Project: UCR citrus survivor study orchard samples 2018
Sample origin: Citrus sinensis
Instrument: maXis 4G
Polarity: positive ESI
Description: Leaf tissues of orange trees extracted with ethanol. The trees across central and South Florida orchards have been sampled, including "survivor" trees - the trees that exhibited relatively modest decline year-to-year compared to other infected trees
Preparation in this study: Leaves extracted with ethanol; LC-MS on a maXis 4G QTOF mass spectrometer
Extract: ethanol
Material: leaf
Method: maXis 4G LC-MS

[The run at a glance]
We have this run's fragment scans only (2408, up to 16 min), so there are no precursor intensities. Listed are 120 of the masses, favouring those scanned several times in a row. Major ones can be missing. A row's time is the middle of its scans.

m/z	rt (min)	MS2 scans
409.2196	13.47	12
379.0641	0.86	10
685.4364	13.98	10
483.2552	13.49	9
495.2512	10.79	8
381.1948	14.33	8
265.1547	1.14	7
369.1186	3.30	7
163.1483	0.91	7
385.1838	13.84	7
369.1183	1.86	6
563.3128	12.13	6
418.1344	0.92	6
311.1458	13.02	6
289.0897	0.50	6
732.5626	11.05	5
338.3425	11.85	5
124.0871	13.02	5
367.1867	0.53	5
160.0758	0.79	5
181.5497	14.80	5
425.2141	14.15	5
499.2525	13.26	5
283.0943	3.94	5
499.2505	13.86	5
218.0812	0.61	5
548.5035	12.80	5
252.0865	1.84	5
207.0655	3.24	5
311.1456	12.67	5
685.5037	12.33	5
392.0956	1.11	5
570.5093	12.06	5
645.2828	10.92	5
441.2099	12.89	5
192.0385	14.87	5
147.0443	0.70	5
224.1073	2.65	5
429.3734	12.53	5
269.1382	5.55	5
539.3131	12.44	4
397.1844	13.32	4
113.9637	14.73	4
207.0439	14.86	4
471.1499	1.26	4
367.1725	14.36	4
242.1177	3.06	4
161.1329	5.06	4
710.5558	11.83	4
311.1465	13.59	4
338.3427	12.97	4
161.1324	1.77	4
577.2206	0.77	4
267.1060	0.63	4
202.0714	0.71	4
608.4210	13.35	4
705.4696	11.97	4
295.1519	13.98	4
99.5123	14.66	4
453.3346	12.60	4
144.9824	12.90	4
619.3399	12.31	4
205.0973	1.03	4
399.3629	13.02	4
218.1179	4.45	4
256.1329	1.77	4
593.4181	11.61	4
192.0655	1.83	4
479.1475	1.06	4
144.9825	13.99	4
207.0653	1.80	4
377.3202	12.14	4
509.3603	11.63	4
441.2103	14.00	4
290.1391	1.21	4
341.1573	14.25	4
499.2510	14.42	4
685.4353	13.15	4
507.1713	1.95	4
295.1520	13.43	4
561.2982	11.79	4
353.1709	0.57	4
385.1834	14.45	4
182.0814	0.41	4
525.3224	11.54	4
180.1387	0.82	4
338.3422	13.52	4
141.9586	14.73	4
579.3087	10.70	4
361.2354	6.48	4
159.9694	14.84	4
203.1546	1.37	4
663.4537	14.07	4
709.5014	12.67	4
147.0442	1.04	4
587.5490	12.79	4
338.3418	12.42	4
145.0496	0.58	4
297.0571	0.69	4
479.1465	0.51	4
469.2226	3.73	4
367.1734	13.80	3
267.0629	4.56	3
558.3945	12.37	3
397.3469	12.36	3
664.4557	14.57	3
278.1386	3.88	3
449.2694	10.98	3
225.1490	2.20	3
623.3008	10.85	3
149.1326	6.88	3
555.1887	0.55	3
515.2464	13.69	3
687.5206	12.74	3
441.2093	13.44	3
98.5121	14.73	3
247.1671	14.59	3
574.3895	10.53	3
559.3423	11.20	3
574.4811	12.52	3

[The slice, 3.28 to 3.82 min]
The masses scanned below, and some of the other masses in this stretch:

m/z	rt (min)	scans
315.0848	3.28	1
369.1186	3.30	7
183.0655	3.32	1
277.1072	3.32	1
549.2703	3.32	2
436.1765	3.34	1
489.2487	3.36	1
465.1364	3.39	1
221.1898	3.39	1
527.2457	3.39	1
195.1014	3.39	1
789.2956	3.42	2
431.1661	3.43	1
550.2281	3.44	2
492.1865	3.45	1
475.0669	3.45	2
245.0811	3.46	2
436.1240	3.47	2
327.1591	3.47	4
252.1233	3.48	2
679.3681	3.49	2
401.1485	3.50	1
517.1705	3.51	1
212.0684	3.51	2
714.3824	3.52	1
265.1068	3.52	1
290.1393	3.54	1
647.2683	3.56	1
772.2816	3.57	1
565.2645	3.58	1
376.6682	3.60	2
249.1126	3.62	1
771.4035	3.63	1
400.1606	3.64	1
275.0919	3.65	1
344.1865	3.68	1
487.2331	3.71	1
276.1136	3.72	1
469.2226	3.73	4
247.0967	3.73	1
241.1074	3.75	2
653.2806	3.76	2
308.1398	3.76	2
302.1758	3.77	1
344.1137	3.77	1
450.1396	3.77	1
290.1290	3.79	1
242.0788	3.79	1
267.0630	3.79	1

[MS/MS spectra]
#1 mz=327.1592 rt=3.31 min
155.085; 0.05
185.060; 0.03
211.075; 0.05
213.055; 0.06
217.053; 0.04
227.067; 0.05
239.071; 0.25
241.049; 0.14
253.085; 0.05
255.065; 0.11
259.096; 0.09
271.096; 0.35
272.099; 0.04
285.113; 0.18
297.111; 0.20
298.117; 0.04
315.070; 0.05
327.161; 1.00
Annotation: Likely formula C20H22O4 ([M+H]+, ion C20H23O4+).
Possible structures for C20H22O4 [M+H]+ (probability):
- Dentatin, C=CC(C)(C)c1c2c(c(OC)c3ccc(=O)oc13)C=CC(C)(C)O2 (0.29)
- C=CC(C)(C)c1c(OC)c2c(c3ccc(=O)oc13)OC(C)(C)C=C2 (0.17)
- something else (0.54)
Annotated peaks:
- 155.085 = C12H11+
- 185.060 = C12H9O2+
- 211.075 = C14H11O2+
- 213.055 = C13H9O3+
- 239.071 = C15H11O3+
- 241.049 = C14H9O4+
- 253.085 = C16H13O3+
- 255.065 = C15H11O4+
- 259.096 = C15H15O4+
- 271.096 = C16H15O4+
- 285.113 = C17H17O4+
- 297.111 = C18H17O4+
- 327.161 = precursor

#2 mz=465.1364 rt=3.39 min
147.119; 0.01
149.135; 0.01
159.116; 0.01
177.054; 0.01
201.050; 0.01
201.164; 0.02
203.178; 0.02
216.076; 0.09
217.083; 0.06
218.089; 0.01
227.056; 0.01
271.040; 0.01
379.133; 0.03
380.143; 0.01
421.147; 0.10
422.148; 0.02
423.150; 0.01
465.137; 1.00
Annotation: Likely formula C20H26O11 ([M+Na]+, ion C20H26NaO11+).
Possible structures for C20H26O11 [M+Na]+ (probability):
- CC=Cc1cc(OC)c(OC2OC(COC(=O)CC(=O)O)C(O)C(O)C2O)c(OC)c1 (in silico) (0.18)
- something else (0.82)
Annotated peaks:
- 177.054 = C10H9O3+
- 201.164 = C15H21+
- 216.076 = C11H13NaO3+•
- 217.083 = C11H14NaO3+
- 227.056 = C10H11O6+
- 421.147 = C19H26NaO9+
- 465.137 = precursor

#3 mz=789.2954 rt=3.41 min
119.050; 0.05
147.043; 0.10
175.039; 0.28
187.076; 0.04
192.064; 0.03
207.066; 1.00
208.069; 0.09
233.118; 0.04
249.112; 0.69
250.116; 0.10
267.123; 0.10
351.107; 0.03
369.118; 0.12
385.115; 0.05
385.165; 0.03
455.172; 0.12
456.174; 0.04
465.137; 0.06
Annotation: Likely formula C39H48O17 ([M+H]+, ion C39H49O17+). Class: Lignan glycosides.
Possible structures for C39H48O17 [M+H]+ (probability):
- COc1cc(C=CC(=O)OCC2OC(OCC3C(CO)Cc4cc(OC)c(O)c(OC)c4C3c3cc(OC)c(O)c(OC)c3)C(O)C(O)C2O)cc(OC)c1O (0.48)
- COc1cc(C=CC(=O)OCC2OC(OCC3C(Cc4cc(OC)c(O)c(OC)c4)COC3c3cc(OC)c(O)c(OC)c3)C(O)C(O)C2O)cc(OC)c1O (0.06)
- COc1cc(C=CC(=O)OCC2OC(OCC3C(OC)Cc4cc(OC)c(O)c(OC)c4C3c3cc(OC)c(O)c(OC)c3)C(O)C(O)C2O)cc(OC)c1O (0.06)
- something else (0.40)
Annotated peaks:
- 119.050 = C8H7O+
- 147.043 = C9H7O2+
- 175.039 = C10H7O3+
- 207.066 = C11H11O4+
- 249.112 = C14H17O4+
- 267.123 = C14H19O5+
- 369.118 = C17H21O9+
- 455.172 = C25H27O8+
- 465.137 = C22H25O11+

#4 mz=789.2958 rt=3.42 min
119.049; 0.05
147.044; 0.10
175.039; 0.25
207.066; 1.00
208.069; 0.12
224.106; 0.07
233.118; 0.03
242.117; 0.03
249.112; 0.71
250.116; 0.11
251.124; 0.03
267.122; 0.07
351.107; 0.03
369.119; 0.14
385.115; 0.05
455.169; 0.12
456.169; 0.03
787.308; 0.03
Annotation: Likely formula C39H48O17 ([M+H]+, ion C39H49O17+). Class: Lignan glycosides.
Possible structures for C39H48O17 [M+H]+ (probability):
- COc1cc(C=CC(=O)OCC2OC(OCC3C(CO)Cc4cc(OC)c(O)c(OC)c4C3c3cc(OC)c(O)c(OC)c3)C(O)C(O)C2O)cc(OC)c1O (0.48)
- COc1cc(C=CC(=O)OCC2OC(OCC3C(Cc4cc(OC)c(O)c(OC)c4)COC3c3cc(OC)c(O)c(OC)c3)C(O)C(O)C2O)cc(OC)c1O (0.06)
- COc1cc(C=CC(=O)OCC2OC(OCC3C(OC)Cc4cc(OC)c(O)c(OC)c4C3c3cc(OC)c(O)c(OC)c3)C(O)C(O)C2O)cc(OC)c1O (0.06)
- something else (0.40)
Annotated peaks:
- 119.049 = C8H7O+
- 147.044 = C9H7O2+
- 175.039 = C10H7O3+
- 207.066 = C11H11O4+
- 249.112 = C14H17O4+
- 267.122 = C14H19O5+
- 369.119 = C17H21O9+
- 455.169 = C25H27O8+

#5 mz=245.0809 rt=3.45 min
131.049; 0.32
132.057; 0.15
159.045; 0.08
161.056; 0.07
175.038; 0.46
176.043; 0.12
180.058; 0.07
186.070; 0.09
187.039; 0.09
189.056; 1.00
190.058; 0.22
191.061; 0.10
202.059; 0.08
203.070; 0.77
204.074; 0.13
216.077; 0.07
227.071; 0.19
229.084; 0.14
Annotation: Composition C14H13O4+; not identified further. Possibly formed in the source.
Annotated peaks:
- 131.049 = C9H7O+
- 132.057 = C9H8O+•
- 159.045 = C10H7O2+
- 175.038 = C10H7O3+
- 187.039 = C11H7O3+
- 203.070 = C12H11O3+
- 227.071 = C14H11O3+

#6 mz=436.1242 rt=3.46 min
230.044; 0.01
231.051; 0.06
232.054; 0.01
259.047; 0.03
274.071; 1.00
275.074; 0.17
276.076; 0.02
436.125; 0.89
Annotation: Likely formula C20H21NO10 ([M+H]+, ion C20H22NO10+).
Annotated peaks:
- 274.071 = C14H12NO5+
- 436.125 = precursor

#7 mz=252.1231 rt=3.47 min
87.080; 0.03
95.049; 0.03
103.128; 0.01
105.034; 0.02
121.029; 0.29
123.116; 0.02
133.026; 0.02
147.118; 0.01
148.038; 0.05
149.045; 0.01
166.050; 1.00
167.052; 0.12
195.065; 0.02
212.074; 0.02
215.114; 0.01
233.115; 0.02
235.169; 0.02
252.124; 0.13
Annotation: Likely formula C13H17NO4 ([M+H]+, ion C13H18NO4+). A better scan would help confirm this.
Annotated peaks:
- 121.029 = C7H5O2+
- 166.050 = C8H8NO3+
- 252.124 = precursor

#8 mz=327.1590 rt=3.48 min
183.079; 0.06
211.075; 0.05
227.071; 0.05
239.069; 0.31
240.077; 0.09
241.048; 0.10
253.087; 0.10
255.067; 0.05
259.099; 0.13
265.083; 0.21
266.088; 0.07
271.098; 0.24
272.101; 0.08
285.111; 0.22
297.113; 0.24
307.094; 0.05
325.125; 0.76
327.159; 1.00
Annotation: Composition C20H23O4+; not identified further. A better scan would help confirm this.

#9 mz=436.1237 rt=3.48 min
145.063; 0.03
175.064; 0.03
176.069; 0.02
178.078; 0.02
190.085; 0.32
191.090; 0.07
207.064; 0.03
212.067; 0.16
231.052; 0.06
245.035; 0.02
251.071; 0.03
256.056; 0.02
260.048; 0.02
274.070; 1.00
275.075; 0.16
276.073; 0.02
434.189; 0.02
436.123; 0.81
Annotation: Likely formula C20H21NO10 ([M+H]+, ion C20H22NO10+). A better scan would help confirm this.
Annotated peaks:
- 212.067 = C10H12O5+•
- 274.070 = C14H12NO5+
- 436.123 = precursor

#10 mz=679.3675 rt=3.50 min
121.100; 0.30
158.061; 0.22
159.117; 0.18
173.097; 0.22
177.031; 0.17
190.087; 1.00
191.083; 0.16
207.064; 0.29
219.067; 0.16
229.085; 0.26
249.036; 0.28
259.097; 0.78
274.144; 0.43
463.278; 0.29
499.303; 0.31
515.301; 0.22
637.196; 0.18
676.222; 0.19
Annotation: Composition C36H55O12+; not identified further. A better scan would help confirm this.

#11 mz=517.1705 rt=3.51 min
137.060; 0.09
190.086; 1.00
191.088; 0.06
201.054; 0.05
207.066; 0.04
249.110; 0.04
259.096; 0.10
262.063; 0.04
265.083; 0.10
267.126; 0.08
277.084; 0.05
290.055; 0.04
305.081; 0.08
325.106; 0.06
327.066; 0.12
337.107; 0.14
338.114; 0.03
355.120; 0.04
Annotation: Composition C26H29O11+; not identified further. A better scan would help confirm this. Some main peaks are unassigned, so the spectrum may be mixed.

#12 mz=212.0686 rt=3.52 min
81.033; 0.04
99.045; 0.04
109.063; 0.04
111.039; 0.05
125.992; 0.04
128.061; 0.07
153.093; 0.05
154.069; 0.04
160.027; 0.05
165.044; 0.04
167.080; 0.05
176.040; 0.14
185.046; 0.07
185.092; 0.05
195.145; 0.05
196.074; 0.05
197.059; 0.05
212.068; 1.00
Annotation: Composition C11H11NNaO2+; not identified further. Another ion of the same compound would help confirm this.

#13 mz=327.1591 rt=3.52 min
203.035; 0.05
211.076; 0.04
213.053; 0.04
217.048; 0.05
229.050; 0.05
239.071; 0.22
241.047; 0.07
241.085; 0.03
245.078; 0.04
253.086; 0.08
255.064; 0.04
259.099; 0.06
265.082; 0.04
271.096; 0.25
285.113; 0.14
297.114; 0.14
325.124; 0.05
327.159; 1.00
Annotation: Likely formula C20H22O4 ([M+H]+, ion C20H23O4+).
Possible structures for C20H22O4 [M+H]+ (probability):
- Dentatin, C=CC(C)(C)c1c2c(c(OC)c3ccc(=O)oc13)C=CC(C)(C)O2 (0.29)
- C=CC(C)(C)c1c(OC)c2c(c3ccc(=O)oc13)OC(C)(C)C=C2 (0.17)
- something else (0.54)
Annotated peaks:
- 211.076 = C14H11O2+
- 213.053 = C13H9O3+
- 229.050 = C13H9O4+
- 239.071 = C15H11O3+
- 241.085 = C15H13O3+
- 253.086 = C16H13O3+
- 255.064 = C15H11O4+
- 271.096 = C16H15O4+
- 285.113 = C17H17O4+
- 327.159 = precursor

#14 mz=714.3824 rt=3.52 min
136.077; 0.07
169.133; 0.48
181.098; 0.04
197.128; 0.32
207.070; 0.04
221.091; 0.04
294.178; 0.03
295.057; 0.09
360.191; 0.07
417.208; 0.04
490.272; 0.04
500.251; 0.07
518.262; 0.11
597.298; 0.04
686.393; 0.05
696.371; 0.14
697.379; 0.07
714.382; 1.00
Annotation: Likely formula C35H51N7O9 ([M+H]+, ion C35H52N7O9+).
Possible structures for C35H51N7O9 [M+H]+ (probability):
- CC(C)C1NC(=O)C2CCCN2C(=O)C(C(C)C)NC(=O)C2CCCN2C(=O)C(C(C)O)NC(=O)CNC(=O)C(Cc2ccc(O)cc2)NC1=O (in silico) (0.21)
- something else (0.79)
Annotated peaks:
- 169.133 = C9H17N2O+
- 181.098 = C9H13N2O2+
- 197.128 = C10H17N2O2+
- 294.178 = C10H24N5O5+
- 417.208 = C16H29N6O7+
- 500.251 = C25H34N5O6+
- 518.262 = C25H36N5O7+
- 696.371 = C35H50N7O8+
- 697.379 = C35H51N7O8+•
- 714.382 = precursor

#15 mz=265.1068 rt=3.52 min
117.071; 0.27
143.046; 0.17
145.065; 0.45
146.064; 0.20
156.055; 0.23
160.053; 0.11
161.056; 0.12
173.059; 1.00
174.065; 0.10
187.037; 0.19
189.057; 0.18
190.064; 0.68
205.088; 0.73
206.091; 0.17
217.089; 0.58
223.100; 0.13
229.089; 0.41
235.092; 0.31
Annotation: Composition C14H17O5+; not identified further. A better scan would help confirm this. Some main peaks are unassigned, so the spectrum may be mixed.

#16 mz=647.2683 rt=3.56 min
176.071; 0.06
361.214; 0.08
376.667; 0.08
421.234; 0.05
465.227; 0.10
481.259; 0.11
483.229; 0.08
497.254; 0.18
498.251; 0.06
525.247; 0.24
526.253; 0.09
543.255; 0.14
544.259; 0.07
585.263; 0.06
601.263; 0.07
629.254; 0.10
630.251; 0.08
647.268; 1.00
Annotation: Tentative composition C31H44NaO13+.
Annotated peaks:
- 361.214 = C23H30NaO2+
- 421.234 = C25H34NaO4+
- 465.227 = C28H33O6+
- 481.259 = C29H37O6+
- 526.253 = C28H39NaO8+•
- 543.255 = C28H40NaO9+
- 601.263 = C30H42NaO11+
- 629.254 = C31H42NaO12+
- 647.268 = precursor

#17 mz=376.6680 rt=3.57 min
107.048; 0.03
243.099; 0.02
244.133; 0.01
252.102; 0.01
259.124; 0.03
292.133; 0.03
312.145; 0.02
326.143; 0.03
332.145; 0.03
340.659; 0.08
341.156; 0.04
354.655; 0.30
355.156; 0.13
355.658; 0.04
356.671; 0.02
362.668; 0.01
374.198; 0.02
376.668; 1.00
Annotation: Reads as inorganic or metal-containing ion. A better scan would help confirm this.

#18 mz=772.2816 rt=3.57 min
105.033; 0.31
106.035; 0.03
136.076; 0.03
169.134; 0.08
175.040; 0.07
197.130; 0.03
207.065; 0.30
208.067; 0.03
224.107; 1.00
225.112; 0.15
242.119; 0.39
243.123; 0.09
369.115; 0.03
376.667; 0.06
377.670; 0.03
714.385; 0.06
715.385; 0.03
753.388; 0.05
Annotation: Tentative composition C38H46NO16+.
Annotated peaks:
- 105.033 = C7H5O+
- 175.040 = C10H7O3+
- 207.065 = C11H11O4+
- 224.107 = C15H14NO+

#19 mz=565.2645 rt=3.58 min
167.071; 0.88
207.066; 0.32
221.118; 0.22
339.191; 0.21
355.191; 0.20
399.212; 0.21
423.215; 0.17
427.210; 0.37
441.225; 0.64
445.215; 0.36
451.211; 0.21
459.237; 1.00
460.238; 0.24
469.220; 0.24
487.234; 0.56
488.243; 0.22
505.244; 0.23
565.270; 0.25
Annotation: Tentative composition C29H41O11+.
Annotated peaks:
- 167.071 = C9H11O3+
- 207.066 = C11H11O4+
- 355.191 = C22H27O4+
- 423.215 = C26H31O5+
- 427.210 = C25H31O6+
- 441.225 = C26H33O6+
- 451.211 = C27H31O6+
- 459.237 = C26H35O7+
- 469.220 = C27H33O7+
- 487.234 = C27H35O8+
- 505.244 = C27H37O9+
- 565.270 = precursor

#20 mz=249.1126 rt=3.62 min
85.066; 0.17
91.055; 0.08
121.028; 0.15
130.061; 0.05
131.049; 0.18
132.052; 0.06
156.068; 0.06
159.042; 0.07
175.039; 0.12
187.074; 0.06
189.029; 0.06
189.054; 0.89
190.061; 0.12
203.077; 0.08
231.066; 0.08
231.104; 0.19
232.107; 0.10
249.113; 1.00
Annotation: Likely formula C14H16O4 ([M+H]+, ion C14H17O4+).
Annotated peaks:
- 91.055 = C7H7+
- 121.028 = C7H5O2+
- 131.049 = C9H7O+
- 175.039 = C10H7O3+
- 189.054 = C11H9O3+
- 249.113 = precursor

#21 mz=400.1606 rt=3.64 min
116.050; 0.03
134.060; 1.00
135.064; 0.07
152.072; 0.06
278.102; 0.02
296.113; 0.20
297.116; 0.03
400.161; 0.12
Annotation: Tentative composition C18H26NO9+.
Possible structures for C18H25NO9 [M+H]+ (probability):
- CNc1ccccc1C(=O)OCC1OC(OC(C)(C)C(=O)O)C(O)C(O)C1O (in silico) (0.11)
- something else (0.89)
Annotated peaks:
- 134.060 = C8H8NO+
- 296.113 = C14H18NO6+
- 400.161 = precursor

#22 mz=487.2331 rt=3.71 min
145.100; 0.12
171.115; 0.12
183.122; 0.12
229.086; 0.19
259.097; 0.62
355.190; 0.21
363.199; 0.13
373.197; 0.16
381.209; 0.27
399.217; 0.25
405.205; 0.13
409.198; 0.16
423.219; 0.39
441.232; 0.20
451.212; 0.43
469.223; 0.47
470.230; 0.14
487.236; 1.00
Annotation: Losses from the precursor: H2O to 469.223, 2 H2O to 451.212, C5H8O4 to 355.190. No confident formula. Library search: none.

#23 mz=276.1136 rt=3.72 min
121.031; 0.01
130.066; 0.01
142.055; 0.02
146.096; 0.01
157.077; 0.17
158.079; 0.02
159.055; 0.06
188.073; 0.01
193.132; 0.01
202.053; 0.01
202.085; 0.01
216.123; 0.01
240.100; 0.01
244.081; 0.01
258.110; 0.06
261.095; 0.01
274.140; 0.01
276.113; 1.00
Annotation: Tentative composition C17H14N3O+.
Annotated peaks:
- 157.077 = C10H9N2+
- 159.055 = C9H7N2O+
- 276.113 = precursor

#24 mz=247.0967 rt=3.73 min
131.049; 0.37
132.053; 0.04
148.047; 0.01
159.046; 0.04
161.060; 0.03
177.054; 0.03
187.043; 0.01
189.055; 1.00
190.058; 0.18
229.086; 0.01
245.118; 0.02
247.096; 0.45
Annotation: Tentatively 7-methoxy-8-(3-oxobutyl)chromen-2-one, COc1ccc2ccc(=O)oc2c1CCC(C)=O or a related isomer (C14H14O4, [M+H]+). Class: Coumarins and derivatives.
Possible structures for C14H14O4 [M+H]+ (probability):
- 7-methoxy-8-(3-oxobutyl)chromen-2-one, COc1ccc2ccc(=O)oc2c1CCC(C)=O (0.42)
- something else (0.58)
Annotated peaks:
- 131.049 = C9H7O+
- 189.055 = C11H9O3+
- 247.096 = precursor

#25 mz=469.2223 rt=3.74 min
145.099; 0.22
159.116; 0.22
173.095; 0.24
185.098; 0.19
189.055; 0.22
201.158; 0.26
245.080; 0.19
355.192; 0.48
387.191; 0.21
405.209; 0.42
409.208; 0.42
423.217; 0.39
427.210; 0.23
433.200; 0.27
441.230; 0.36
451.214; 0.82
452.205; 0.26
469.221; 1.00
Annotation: Tentative composition C27H33O7+.

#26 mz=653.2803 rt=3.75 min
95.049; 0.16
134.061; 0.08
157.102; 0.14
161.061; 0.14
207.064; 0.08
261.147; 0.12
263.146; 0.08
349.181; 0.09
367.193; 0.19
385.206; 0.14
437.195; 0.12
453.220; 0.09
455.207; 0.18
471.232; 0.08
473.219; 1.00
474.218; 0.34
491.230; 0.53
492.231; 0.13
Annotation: Losses from the precursor: C6H12O6 to 473.219. Low-mass fragments fit 157.102 C12H13+, 95.049 C6H7O+. No confident formula. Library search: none.

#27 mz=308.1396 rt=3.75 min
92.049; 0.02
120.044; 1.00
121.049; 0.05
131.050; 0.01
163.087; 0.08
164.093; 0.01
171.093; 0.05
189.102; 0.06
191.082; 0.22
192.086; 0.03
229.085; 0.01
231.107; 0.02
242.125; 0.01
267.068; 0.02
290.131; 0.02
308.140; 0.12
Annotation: Likely formula C18H17N3O2 ([M+H]+, ion C18H18N3O2+).
Annotated peaks:
- 120.044 = C7H6NO+
- 163.087 = C9H11N2O+
- 189.102 = C11H13N2O+
- 191.082 = C10H11N2O2+
- 308.140 = precursor

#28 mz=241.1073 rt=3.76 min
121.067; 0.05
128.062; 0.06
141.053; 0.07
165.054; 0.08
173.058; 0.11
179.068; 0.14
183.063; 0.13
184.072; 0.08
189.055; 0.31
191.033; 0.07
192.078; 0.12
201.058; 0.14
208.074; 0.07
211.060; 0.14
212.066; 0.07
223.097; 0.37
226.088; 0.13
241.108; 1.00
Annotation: Composition C12H17O5+; not identified further.

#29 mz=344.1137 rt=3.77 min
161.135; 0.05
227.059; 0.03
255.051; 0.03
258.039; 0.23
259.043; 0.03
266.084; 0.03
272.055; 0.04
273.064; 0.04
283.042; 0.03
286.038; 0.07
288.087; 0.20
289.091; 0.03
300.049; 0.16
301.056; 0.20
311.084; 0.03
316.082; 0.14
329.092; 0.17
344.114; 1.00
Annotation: Tentative composition C18H18NO6+.
Possible structures for C18H17NO6 [M+H]+ (probability):
- CCCCc1c(OC)cc(O)c2c1C(=O)c1[nH]cc(O)c(=O)c1C2=O (in silico) (0.05)
- CCOC(=O)c1ccc(O)c2c(=O)c3c(OC)cc(OC)cc3[nH]c12 (0.05)
- something else (0.90)
Annotated peaks:
- 258.039 = C13H8NO5+
- 272.055 = C14H10NO5+
- 273.064 = C14H11NO5+•
- 288.087 = C15H14NO5+
- 300.049 = C15H10NO6+
- 316.082 = C16H14NO6+
- 344.114 = precursor

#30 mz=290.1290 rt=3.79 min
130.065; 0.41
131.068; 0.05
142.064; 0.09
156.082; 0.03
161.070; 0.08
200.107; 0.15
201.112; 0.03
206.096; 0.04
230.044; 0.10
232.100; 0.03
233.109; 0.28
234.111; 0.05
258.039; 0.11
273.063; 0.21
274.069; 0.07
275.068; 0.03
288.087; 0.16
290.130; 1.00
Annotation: Tentative composition C18H16N3O+. A better scan would help confirm this.

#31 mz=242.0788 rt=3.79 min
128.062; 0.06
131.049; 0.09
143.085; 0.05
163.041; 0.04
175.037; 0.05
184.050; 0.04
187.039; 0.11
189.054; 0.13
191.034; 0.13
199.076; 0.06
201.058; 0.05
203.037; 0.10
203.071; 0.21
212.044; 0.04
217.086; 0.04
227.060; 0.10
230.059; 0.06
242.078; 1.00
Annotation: Tentative composition C12H13NNaO3+. Another ion of the same compound would help confirm this.
Annotated peaks:
- 128.062 = C10H8+•
- 131.049 = C9H7O+
- 143.085 = C11H11+
- 175.037 = C8H8NaO3+
- 184.050 = C10H9NaO2+•
- 187.039 = C11H7O3+
- 189.054 = C11H9O3+
- 203.071 = C12H11O3+
- 212.044 = C11H9NaO3+•
- 242.078 = precursor

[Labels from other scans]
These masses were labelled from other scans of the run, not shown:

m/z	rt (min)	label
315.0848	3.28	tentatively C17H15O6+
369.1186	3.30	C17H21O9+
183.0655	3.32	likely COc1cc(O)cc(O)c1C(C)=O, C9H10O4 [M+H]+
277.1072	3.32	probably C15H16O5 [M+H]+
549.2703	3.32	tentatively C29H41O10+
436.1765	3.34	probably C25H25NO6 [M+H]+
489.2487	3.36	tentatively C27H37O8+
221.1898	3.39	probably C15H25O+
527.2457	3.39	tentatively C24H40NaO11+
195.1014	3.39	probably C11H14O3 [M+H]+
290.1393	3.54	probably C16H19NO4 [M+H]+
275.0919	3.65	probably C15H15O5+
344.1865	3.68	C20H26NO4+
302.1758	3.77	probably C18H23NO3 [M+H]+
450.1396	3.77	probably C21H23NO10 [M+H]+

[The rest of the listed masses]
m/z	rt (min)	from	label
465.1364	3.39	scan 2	probably C20H26O11 [M+Na]+
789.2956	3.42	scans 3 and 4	probably C39H48O17 [M+H]+
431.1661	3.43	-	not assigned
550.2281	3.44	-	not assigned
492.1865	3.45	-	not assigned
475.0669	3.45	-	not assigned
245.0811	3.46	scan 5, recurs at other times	C14H13O4+ (perhaps background, or a peak's tail)
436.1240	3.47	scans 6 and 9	probably C20H21NO10 [M+H]+
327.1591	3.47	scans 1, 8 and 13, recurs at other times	probably C20H22O4 [M+H]+ (perhaps background, or a peak's tail)
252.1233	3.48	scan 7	probably C13H17NO4 [M+H]+
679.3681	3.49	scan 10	probably C36H55O12+
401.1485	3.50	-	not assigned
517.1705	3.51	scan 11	probably C26H29O11+ (the spectrum may be mixed)
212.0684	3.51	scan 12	probably C11H11NNaO2+
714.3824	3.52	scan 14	probably C35H51N7O9 [M+H]+
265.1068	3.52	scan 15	probably C14H17O5+ (the spectrum may be mixed)
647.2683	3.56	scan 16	tentatively C31H44NaO13+
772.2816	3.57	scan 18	tentatively C38H46NO16+
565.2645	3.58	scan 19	tentatively C29H41O11+
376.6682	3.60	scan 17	probably an inorganic or metal-containing ion
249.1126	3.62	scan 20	probably C14H16O4 [M+H]+
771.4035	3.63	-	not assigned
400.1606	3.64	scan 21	tentatively C18H26NO9+
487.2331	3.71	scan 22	not assigned
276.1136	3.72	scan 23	tentatively C17H14N3O+
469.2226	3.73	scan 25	tentatively C27H33O7+
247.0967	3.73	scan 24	tentatively 7-methoxy-8-(3-oxobutyl)chromen-2-one or an isomer, C14H14O4 [M+H]+
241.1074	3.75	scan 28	probably C12H17O5+
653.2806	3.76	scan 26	not assigned
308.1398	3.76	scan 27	probably C18H17N3O2 [M+H]+
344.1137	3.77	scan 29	tentatively C18H18NO6+
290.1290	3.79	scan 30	tentatively C18H16N3O+
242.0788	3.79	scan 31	tentatively C12H13NNaO3+
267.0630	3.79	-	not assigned